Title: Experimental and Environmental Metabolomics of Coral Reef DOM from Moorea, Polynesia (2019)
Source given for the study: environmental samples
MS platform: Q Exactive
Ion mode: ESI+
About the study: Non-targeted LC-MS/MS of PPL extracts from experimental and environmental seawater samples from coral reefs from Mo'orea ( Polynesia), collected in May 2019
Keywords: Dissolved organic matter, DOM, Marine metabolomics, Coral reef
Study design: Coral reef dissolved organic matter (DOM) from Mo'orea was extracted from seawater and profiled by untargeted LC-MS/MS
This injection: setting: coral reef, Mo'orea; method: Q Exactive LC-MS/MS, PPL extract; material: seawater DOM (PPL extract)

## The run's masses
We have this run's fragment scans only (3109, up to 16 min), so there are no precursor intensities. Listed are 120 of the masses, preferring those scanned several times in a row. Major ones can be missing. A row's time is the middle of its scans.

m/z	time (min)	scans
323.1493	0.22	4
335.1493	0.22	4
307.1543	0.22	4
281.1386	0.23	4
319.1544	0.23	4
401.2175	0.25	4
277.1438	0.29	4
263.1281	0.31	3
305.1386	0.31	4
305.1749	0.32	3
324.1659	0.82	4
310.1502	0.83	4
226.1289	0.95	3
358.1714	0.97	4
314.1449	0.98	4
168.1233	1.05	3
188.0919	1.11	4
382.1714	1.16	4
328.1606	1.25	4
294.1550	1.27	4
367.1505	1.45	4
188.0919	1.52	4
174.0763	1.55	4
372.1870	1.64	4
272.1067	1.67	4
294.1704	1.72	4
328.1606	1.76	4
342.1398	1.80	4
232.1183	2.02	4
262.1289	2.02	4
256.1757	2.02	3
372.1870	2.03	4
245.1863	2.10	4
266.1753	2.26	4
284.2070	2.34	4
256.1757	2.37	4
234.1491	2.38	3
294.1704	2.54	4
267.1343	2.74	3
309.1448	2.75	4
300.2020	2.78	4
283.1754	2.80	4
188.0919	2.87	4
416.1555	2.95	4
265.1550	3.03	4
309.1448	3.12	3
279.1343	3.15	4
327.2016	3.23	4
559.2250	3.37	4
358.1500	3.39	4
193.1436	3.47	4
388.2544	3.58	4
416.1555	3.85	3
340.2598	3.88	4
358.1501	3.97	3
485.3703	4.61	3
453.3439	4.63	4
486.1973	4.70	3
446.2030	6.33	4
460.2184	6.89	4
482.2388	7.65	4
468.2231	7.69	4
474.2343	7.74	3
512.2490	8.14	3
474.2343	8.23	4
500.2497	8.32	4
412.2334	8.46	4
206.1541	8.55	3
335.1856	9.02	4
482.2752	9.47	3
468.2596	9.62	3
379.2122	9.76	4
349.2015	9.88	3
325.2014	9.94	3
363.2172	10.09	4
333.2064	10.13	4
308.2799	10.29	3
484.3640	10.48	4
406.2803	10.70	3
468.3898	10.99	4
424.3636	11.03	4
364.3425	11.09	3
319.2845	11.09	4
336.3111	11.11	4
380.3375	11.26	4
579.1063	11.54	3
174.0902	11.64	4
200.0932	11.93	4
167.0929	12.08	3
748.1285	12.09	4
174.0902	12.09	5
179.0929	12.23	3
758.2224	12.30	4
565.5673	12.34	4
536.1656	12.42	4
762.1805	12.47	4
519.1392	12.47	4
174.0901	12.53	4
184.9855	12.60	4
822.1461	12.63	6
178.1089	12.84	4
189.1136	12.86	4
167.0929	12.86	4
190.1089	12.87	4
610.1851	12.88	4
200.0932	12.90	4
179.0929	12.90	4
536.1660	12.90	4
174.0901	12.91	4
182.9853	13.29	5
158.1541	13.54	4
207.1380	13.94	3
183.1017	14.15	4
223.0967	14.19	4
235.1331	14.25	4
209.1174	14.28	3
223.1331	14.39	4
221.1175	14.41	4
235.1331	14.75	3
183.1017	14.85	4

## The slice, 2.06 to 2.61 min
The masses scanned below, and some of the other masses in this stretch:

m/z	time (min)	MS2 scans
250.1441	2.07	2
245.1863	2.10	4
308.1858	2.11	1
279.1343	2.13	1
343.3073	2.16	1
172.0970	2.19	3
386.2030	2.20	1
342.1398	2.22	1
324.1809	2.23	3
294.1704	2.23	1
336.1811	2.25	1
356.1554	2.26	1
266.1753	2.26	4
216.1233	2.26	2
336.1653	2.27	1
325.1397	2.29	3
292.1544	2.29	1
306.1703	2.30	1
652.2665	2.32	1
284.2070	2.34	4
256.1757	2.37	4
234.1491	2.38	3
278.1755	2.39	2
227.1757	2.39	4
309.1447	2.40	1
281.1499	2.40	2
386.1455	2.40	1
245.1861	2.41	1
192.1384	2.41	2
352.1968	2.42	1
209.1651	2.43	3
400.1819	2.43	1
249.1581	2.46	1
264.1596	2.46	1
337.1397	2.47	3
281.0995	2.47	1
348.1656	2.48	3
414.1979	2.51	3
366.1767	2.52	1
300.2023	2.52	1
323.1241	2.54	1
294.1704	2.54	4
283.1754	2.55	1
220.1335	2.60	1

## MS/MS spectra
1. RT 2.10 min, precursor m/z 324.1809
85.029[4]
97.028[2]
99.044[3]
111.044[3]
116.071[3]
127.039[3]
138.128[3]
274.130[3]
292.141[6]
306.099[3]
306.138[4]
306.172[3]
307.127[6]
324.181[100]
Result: Ion C17H26NO5+, likely [M+H]+ of C17H25NO5; structure open. A better scan would help confirm this.
Peak formulas, by exact mass:
m/z 85.029 C4H5O2+
m/z 97.028 C5H5O2+
m/z 99.044 C5H7O2+
m/z 111.044 C6H7O2+
m/z 116.071 C5H10NO2+
m/z 127.039 C6H7O3+
m/z 138.128 C9H16N+
m/z 324.181 C17H26NO5+ precursor

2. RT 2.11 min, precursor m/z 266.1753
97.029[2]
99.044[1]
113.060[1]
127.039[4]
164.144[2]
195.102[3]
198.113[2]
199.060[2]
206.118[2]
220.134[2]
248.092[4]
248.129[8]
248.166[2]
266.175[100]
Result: Composition C15H24NO3+; not identified further.
Peak formulas, by exact mass:
m/z 97.029 C5H5O2+
m/z 99.044 C5H7O2+
m/z 113.060 C6H9O2+
m/z 127.039 C6H7O3+
m/z 164.144 C11H18N+
m/z 195.102 C11H15O3+
m/z 198.113 C10H16NO3+
m/z 206.118 C12H16NO2+
m/z 220.134 C13H18NO2+
m/z 266.175 C15H24NO3+ precursor

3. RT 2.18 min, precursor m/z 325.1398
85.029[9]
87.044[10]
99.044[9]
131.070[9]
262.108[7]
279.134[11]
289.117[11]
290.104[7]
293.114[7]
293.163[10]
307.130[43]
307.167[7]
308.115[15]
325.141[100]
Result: Ion C15H21N2O6+, likely [M+H]+ of C15H20N2O6; structure open.
Peak formulas, by exact mass:
m/z 85.029 C4H5O2+
m/z 87.044 C4H7O2+
m/z 99.044 C5H7O2+
m/z 131.070 C6H11O3+
m/z 262.108 C14H16NO4+
m/z 279.134 C14H19N2O4+
m/z 290.104 C15H16NO5+
m/z 293.114 C14H17N2O5+
m/z 307.130 C15H19N2O5+
m/z 325.141 C15H21N2O6+ precursor

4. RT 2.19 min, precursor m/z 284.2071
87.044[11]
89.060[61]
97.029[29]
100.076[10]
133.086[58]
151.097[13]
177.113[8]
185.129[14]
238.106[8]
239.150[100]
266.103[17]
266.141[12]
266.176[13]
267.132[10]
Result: Ion C12H30NO6+, likely [M+NH4]+ of C12H26O6; structure open. Likely class: Organooxygen compounds.
Peak formulas, by exact mass:
m/z 87.044 C4H7O2+
m/z 89.060 C4H9O2+
m/z 97.029 C5H5O2+
m/z 133.086 C6H13O3+
m/z 151.097 C6H15O4+
m/z 239.150 C10H23O6+
Candidates for C12H26O6 [M+NH4]+, with the chance of each:
0.41 3,6,9,12,15-Pentaoxaheptadecan-1-ol, CCOCCOCCOCCOCCOCCO
0.59 other

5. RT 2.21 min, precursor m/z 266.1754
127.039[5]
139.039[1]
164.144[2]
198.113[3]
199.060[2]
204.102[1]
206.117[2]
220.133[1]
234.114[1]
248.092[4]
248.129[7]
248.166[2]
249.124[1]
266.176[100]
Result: Composition C15H24NO3+; not identified further.
Peak formulas, by exact mass:
m/z 127.039 C6H7O3+
m/z 139.039 C7H7O3+
m/z 164.144 C11H18N+
m/z 198.113 C10H16NO3+
m/z 204.102 C12H14NO2+
m/z 206.117 C12H16NO2+
m/z 220.133 C13H18NO2+
m/z 248.166 C15H22NO2+
m/z 266.176 C15H24NO3+ precursor

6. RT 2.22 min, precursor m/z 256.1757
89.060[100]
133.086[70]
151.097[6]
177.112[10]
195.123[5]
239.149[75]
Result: Best structure, with high confidence: pentaethylene glycol, OCCOCCOCCOCCOCCO (C10H22O6, [M+NH4]+). Likely class: Organooxygen compounds.
Peak formulas, by exact mass:
m/z 89.060 C4H9O2+ (*CCOCCO)
m/z 133.086 C6H13O3+ (*CCOCCOCCO)
m/z 151.097 C6H15O4+ (*OCCOCCOCCO)
m/z 177.112 C8H17O4+ (*CCOCCOCCOCCO)
m/z 195.123 C8H19O5+ (*OCCOCCOCCOCCO)
m/z 239.149 C10H23O6+
Candidates for C10H22O6 [M+NH4]+, with the chance of each:
0.91 pentaethylene glycol, OCCOCCOCCOCCOCCO
0.09 other

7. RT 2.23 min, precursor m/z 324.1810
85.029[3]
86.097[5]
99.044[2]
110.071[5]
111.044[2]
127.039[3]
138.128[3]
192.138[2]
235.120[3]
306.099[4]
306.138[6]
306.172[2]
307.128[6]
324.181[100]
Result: Best ion formula, uncertain: C17H26NO5+.
Peak formulas, by exact mass:
m/z 85.029 C4H5O2+
m/z 86.097 C5H12N+
m/z 99.044 C5H7O2+
m/z 111.044 C6H7O2+
m/z 127.039 C6H7O3+
m/z 138.128 C9H16N+
m/z 192.138 C12H18NO+
m/z 235.120 C13H17NO3+•
m/z 324.181 C17H26NO5+ precursor
Candidates for C17H25NO5 [M+H]+, with the chance of each:
0.13 C=CCON=C(CCC)C1C(=O)CC(C)(C)C(C(=O)OC)C1=O
0.87 other

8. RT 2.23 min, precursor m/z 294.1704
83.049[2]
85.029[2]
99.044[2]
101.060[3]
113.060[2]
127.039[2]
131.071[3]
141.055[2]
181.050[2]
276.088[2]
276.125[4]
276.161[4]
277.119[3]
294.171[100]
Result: Composition C16H24NO4+; not identified further.
Peak formulas, by exact mass:
m/z 83.049 C5H7O+
m/z 85.029 C4H5O2+
m/z 99.044 C5H7O2+
m/z 101.060 C5H9O2+
m/z 113.060 C6H9O2+
m/z 127.039 C6H7O3+
m/z 131.071 C6H11O3+
m/z 141.055 C7H9O3+
m/z 181.050 C9H9O4+
m/z 276.161 C16H22NO3+
m/z 294.171 C16H24NO4+ precursor

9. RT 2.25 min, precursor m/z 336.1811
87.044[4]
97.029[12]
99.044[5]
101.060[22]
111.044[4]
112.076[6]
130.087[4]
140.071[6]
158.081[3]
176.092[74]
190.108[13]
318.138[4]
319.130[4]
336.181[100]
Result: Best formula C18H25NO5 as [M+H]+; not identified further.
Peak formulas, by exact mass:
m/z 87.044 C4H7O2+
m/z 97.029 C5H5O2+
m/z 99.044 C5H7O2+
m/z 101.060 C5H9O2+
m/z 111.044 C6H7O2+
m/z 112.076 C6H10NO+
m/z 130.087 C6H12NO2+
m/z 140.071 C7H10NO2+
m/z 158.081 C7H12NO3+
m/z 176.092 C7H14NO4+
m/z 190.108 C8H16NO4+
m/z 336.181 C18H26NO5+ precursor

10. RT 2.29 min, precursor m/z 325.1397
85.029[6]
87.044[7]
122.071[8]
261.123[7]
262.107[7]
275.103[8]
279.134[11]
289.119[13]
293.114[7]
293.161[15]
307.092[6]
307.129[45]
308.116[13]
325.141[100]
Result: Composition C15H21N2O6+; not identified further.
Peak formulas, by exact mass:
m/z 85.029 C4H5O2+
m/z 87.044 C4H7O2+
m/z 261.123 C14H17N2O3+
m/z 262.107 C14H16NO4+
m/z 275.103 C14H15N2O4+
m/z 279.134 C14H19N2O4+
m/z 289.119 C15H17N2O4+
m/z 293.114 C14H17N2O5+
m/z 307.129 C15H19N2O5+
m/z 325.141 C15H21N2O6+ precursor

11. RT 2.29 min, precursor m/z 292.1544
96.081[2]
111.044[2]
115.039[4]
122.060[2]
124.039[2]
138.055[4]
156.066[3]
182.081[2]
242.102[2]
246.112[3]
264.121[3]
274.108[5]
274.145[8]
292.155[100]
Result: Composition C16H22NO4+; not identified further.
Peak formulas, by exact mass:
m/z 96.081 C6H10N+
m/z 111.044 C6H7O2+
m/z 115.039 C5H7O3+
m/z 122.060 C7H8NO+
m/z 124.039 C6H6NO2+
m/z 138.055 C7H8NO2+
m/z 156.066 C7H10NO3+
m/z 182.081 C9H12NO3+
m/z 274.145 C16H20NO3+
m/z 292.155 C16H22NO4+ precursor

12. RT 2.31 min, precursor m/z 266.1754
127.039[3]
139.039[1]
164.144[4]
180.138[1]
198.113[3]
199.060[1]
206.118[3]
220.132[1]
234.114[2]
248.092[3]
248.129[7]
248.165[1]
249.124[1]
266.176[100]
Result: Best ion formula, uncertain: C15H24NO3+.
Peak formulas, by exact mass:
m/z 127.039 C6H7O3+
m/z 139.039 C7H7O3+
m/z 164.144 C11H18N+
m/z 180.138 C11H18NO+
m/z 198.113 C10H16NO3+
m/z 206.118 C12H16NO2+
m/z 248.165 C15H22NO2+
m/z 266.176 C15H24NO3+ precursor

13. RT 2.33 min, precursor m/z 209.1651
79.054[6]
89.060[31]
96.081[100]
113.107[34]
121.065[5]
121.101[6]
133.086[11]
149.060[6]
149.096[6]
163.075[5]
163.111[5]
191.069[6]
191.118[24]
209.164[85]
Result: Best ion formula, uncertain: C12H21N2O+. A better scan would help confirm this.
Peak formulas, by exact mass:
m/z 79.054 C6H7+
m/z 96.081 C6H10N+
m/z 113.107 C6H13N2+
m/z 121.065 C8H9O+
m/z 121.101 C9H13+
m/z 149.096 C10H13O+
m/z 163.111 C11H15O+
m/z 209.164 C12H21N2O+ precursor

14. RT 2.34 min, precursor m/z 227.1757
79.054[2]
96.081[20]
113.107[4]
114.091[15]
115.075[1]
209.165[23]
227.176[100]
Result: Composition C12H23N2O2+; not identified further.
Peak formulas, by exact mass:
m/z 79.054 C6H7+
m/z 96.081 C6H10N+
m/z 113.107 C6H13N2+
m/z 114.091 C6H12NO+
m/z 115.075 C6H11O2+
m/z 209.165 C12H21N2O+
m/z 227.176 C12H23N2O2+ precursor

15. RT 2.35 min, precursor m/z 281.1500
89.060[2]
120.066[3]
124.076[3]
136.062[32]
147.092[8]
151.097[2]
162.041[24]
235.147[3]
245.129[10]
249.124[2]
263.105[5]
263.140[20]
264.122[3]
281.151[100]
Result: Best ion formula, uncertain: C14H21N2O4+.

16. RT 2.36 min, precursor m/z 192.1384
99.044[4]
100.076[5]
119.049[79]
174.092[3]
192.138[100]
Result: Composition C12H18NO+; not identified further. Likely class: Benzene and substituted derivatives.
Peak formulas, by exact mass:
m/z 100.076 C5H10NO+
m/z 119.049 C8H7O+
m/z 192.138 C12H18NO+ precursor

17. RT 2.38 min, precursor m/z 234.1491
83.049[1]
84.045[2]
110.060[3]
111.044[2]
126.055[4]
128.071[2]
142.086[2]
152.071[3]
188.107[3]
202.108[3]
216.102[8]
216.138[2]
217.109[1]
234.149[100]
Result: Composition C14H20NO2+; not identified further.
Peak formulas, by exact mass:
m/z 83.049 C5H7O+
m/z 84.045 C4H6NO+
m/z 110.060 C6H8NO+
m/z 111.044 C6H7O2+
m/z 126.055 C6H8NO2+
m/z 128.071 C6H10NO2+
m/z 142.086 C7H12NO2+
m/z 152.071 C8H10NO2+
m/z 188.107 C12H14NO+
m/z 216.138 C14H18NO+
m/z 234.149 C14H20NO2+ precursor

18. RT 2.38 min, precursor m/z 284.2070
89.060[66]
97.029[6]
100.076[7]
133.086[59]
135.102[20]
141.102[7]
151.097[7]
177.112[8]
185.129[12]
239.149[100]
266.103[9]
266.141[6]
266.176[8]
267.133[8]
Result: Ion C12H30NO6+, likely [M+NH4]+ of C12H26O6; structure open. Likely class: Organooxygen compounds.
Peak formulas, by exact mass:
m/z 89.060 C4H9O2+
m/z 97.029 C5H5O2+
m/z 133.086 C6H13O3+
m/z 135.102 C6H15O3+
m/z 151.097 C6H15O4+
m/z 239.149 C10H23O6+
Candidates for C12H26O6 [M+NH4]+, with the chance of each:
0.41 3,6,9,12,15-Pentaoxaheptadecan-1-ol, CCOCCOCCOCCOCCOCCO
0.59 other

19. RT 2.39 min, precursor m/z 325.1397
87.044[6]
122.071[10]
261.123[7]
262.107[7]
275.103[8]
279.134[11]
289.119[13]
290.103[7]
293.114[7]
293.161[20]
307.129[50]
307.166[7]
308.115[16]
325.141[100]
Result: Composition C15H21N2O6+; not identified further.
Peak formulas, by exact mass:
m/z 87.044 C4H7O2+
m/z 262.107 C14H16NO4+
m/z 275.103 C14H15N2O4+
m/z 279.134 C14H19N2O4+
m/z 289.119 C15H17N2O4+
m/z 290.103 C15H16NO5+
m/z 293.114 C14H17N2O5+
m/z 307.129 C15H19N2O5+
m/z 325.141 C15H21N2O6+ precursor

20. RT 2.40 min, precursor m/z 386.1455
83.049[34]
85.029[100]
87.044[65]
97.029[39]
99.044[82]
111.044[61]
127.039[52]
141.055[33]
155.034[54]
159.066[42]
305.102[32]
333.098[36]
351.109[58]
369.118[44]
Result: Composition C17H24NO9+; not identified further.
Peak formulas, by exact mass:
m/z 83.049 C5H7O+
m/z 85.029 C4H5O2+
m/z 87.044 C4H7O2+
m/z 97.029 C5H5O2+
m/z 99.044 C5H7O2+
m/z 111.044 C6H7O2+
m/z 127.039 C6H7O3+
m/z 141.055 C7H9O3+
m/z 155.034 C7H7O4+
m/z 159.066 C7H11O4+
m/z 305.102 C16H17O6+
m/z 333.098 C17H17O7+
m/z 369.118 C17H21O9+

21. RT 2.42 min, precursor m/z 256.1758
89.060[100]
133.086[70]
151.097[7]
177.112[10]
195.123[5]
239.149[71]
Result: Best structure, with high confidence: pentaethylene glycol, OCCOCCOCCOCCOCCO (C10H22O6, [M+NH4]+). Likely class: Organooxygen compounds.
Peak formulas, by exact mass:
m/z 89.060 C4H9O2+ (*CCOCCO)
m/z 133.086 C6H13O3+ (*CCOCCOCCO)
m/z 151.097 C6H15O4+ (*OCCOCCOCCO)
m/z 177.112 C8H17O4+ (*CCOCCOCCOCCO)
m/z 195.123 C8H19O5+ (*OCCOCCOCCOCCO)
m/z 239.149 C10H23O6+
Candidates for C10H22O6 [M+NH4]+, with the chance of each:
0.91 pentaethylene glycol, OCCOCCOCCOCCOCCO
0.09 other

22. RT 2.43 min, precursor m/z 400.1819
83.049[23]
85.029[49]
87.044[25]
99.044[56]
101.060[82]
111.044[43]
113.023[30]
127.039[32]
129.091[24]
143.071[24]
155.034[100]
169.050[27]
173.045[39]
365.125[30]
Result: Ion C15H30NO11+, likely [M+NH4]+ of C15H26O11; structure open.
Peak formulas, by exact mass:
m/z 83.049 C5H7O+
m/z 85.029 C4H5O2+
m/z 87.044 C4H7O2+
m/z 99.044 C5H7O2+
m/z 101.060 C5H9O2+
m/z 111.044 C6H7O2+
m/z 113.023 C5H5O3+
m/z 127.039 C6H7O3+
m/z 129.091 C7H13O2+
m/z 143.071 C7H11O3+
m/z 155.034 C7H7O4+
m/z 169.050 C8H9O4+
m/z 173.045 C7H9O5+

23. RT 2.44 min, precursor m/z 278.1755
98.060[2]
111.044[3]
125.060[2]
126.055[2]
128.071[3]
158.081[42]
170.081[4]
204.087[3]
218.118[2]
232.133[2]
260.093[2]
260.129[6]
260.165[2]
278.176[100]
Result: Best ion formula, uncertain: C16H24NO3+.
Peak formulas, by exact mass:
m/z 98.060 C5H8NO+
m/z 111.044 C6H7O2+
m/z 125.060 C7H9O2+
m/z 126.055 C6H8NO2+
m/z 128.071 C6H10NO2+
m/z 158.081 C7H12NO3+
m/z 170.081 C8H12NO3+
m/z 218.118 C13H16NO2+
m/z 232.133 C14H18NO2+
m/z 260.165 C16H22NO2+
m/z 278.176 C16H24NO3+ precursor

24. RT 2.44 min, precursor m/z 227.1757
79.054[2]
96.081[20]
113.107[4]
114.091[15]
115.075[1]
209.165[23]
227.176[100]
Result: Composition C12H23N2O2+; not identified further.
Peak formulas, by exact mass:
m/z 79.054 C6H7+
m/z 96.081 C6H10N+
m/z 113.107 C6H13N2+
m/z 114.091 C6H12NO+
m/z 115.075 C6H11O2+
m/z 209.165 C12H21N2O+
m/z 227.176 C12H23N2O2+ precursor

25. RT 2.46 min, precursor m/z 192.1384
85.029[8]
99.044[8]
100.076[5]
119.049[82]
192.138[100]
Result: Composition C12H18NO+; not identified further.
Peak formulas, by exact mass:
m/z 100.076 C5H10NO+
m/z 119.049 C8H7O+
m/z 192.138 C12H18NO+ precursor

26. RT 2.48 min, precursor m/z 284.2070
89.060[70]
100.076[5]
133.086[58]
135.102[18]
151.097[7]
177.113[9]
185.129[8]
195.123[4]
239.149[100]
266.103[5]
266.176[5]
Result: Ion C12H30NO6+, likely [M+NH4]+ of C12H26O6; structure open. Likely class: Organooxygen compounds.
Peak formulas, by exact mass:
m/z 89.060 C4H9O2+
m/z 133.086 C6H13O3+
m/z 135.102 C6H15O3+
m/z 151.097 C6H15O4+
m/z 195.123 C8H19O5+
m/z 239.149 C10H23O6+
Candidates for C12H26O6 [M+NH4]+, with the chance of each:
0.41 3,6,9,12,15-Pentaoxaheptadecan-1-ol, CCOCCOCCOCCOCCOCCO
0.59 other

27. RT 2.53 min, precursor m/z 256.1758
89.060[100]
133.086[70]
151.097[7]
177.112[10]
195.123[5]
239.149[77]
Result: Best structure, with high confidence: pentaethylene glycol, OCCOCCOCCOCCOCCO (C10H22O6, [M+NH4]+).
Peak formulas, by exact mass:
m/z 89.060 C4H9O2+ (*CCOCCO)
m/z 133.086 C6H13O3+ (*CCOCCOCCO)
m/z 151.097 C6H15O4+ (*OCCOCCOCCO)
m/z 177.112 C8H17O4+ (*CCOCCOCCOCCO)
m/z 195.123 C8H19O5+ (*OCCOCCOCCOCCO)
m/z 239.149 C10H23O6+
Candidates for C10H22O6 [M+NH4]+, with the chance of each:
0.91 pentaethylene glycol, OCCOCCOCCOCCOCCO
0.09 other

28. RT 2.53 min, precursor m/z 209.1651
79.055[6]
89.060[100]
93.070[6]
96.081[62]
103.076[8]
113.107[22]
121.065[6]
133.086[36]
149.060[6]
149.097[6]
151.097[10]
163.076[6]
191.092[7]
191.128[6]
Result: Low-mass fragments fit 149.097 C10H13O+, 121.065 C8H9O+, 113.107 C6H13N2+, 96.081 C6H10N+, 93.070 C7H9+, 79.055 C6H7+. Formula: undetermined. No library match.

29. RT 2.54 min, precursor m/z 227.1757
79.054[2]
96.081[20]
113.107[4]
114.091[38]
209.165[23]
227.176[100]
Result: Composition C12H23N2O2+; not identified further.
Peak formulas, by exact mass:
m/z 79.054 C6H7+
m/z 96.081 C6H10N+
m/z 113.107 C6H13N2+
m/z 114.091 C6H12NO+
m/z 209.165 C12H21N2O+
m/z 227.176 C12H23N2O2+ precursor

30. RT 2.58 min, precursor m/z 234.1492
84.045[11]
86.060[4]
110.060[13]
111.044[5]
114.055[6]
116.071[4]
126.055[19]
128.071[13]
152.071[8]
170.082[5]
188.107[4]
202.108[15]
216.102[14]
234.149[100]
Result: Composition C14H20NO2+; not identified further.
Peak formulas, by exact mass:
m/z 84.045 C4H6NO+
m/z 86.060 C4H8NO+
m/z 110.060 C6H8NO+
m/z 111.044 C6H7O2+
m/z 114.055 C5H8NO2+
m/z 116.071 C5H10NO2+
m/z 126.055 C6H8NO2+
m/z 128.071 C6H10NO2+
m/z 152.071 C8H10NO2+
m/z 188.107 C12H14NO+
m/z 234.149 C14H20NO2+ precursor

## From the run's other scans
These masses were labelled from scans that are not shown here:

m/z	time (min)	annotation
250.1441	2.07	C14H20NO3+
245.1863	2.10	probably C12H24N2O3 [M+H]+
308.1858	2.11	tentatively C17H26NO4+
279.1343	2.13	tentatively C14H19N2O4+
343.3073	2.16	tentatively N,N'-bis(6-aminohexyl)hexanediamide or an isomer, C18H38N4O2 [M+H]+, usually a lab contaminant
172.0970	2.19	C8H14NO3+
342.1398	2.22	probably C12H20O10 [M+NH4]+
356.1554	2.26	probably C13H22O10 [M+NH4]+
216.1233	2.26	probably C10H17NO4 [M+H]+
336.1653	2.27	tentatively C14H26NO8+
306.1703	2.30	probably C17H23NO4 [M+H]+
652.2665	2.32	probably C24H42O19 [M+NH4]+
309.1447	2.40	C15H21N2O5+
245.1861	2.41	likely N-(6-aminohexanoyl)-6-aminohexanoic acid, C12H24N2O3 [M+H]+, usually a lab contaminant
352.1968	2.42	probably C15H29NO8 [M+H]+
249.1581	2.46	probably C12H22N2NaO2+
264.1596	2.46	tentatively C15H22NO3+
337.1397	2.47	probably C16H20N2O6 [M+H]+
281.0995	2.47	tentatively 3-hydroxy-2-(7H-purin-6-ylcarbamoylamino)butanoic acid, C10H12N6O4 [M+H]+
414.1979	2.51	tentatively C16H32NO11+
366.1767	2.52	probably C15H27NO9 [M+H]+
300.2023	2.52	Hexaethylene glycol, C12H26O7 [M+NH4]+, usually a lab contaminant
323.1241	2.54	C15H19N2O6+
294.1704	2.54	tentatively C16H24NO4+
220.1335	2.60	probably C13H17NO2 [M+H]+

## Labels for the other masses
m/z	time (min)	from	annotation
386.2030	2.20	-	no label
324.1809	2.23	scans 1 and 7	probably C17H25NO5 [M+H]+
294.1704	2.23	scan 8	C16H24NO4+
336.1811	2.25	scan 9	probably C18H25NO5 [M+H]+
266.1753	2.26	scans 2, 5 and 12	C15H24NO3+
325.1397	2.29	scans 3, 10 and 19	probably C15H20N2O6 [M+H]+
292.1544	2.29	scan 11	C16H22NO4+
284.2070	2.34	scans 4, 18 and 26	probably C12H26O6 [M+NH4]+
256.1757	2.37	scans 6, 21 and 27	pentaethylene glycol, C10H22O6 [M+NH4]+, usually a lab contaminant
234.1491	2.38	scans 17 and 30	C14H20NO2+
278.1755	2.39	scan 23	tentatively C16H24NO3+
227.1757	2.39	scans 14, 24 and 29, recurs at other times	C12H23N2O2+ (perhaps background, or a peak's tail)
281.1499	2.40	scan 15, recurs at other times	tentatively C14H21N2O4+ (perhaps background, or a peak's tail)
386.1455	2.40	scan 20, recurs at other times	C17H24NO9+ (perhaps background, or a peak's tail)
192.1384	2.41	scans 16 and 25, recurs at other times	C12H18NO+ (perhaps background, or a peak's tail)
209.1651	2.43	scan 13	tentatively C12H21N2O+
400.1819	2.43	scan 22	probably C15H26O11 [M+NH4]+
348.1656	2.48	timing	probably [M+H-H2O]+ of the molecule that gives 366.1767 (C15H27NO9)
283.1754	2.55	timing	probably [M+H]+ of the molecule that gives 300.2023 (Hexaethylene glycol), usually a lab contaminant

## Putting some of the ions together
- At 2.52 min, 2 masses probably come from one molecule, C15H27NO9: 366.1767 [M+H]+ and 348.1656 [M+H-H2O]+.
- At 2.52 min, 2 masses probably come from one molecule, Hexaethylene glycol (C12H26O7), usually a lab contaminant: 300.2023 [M+NH4]+ and 283.1754 [M+H]+.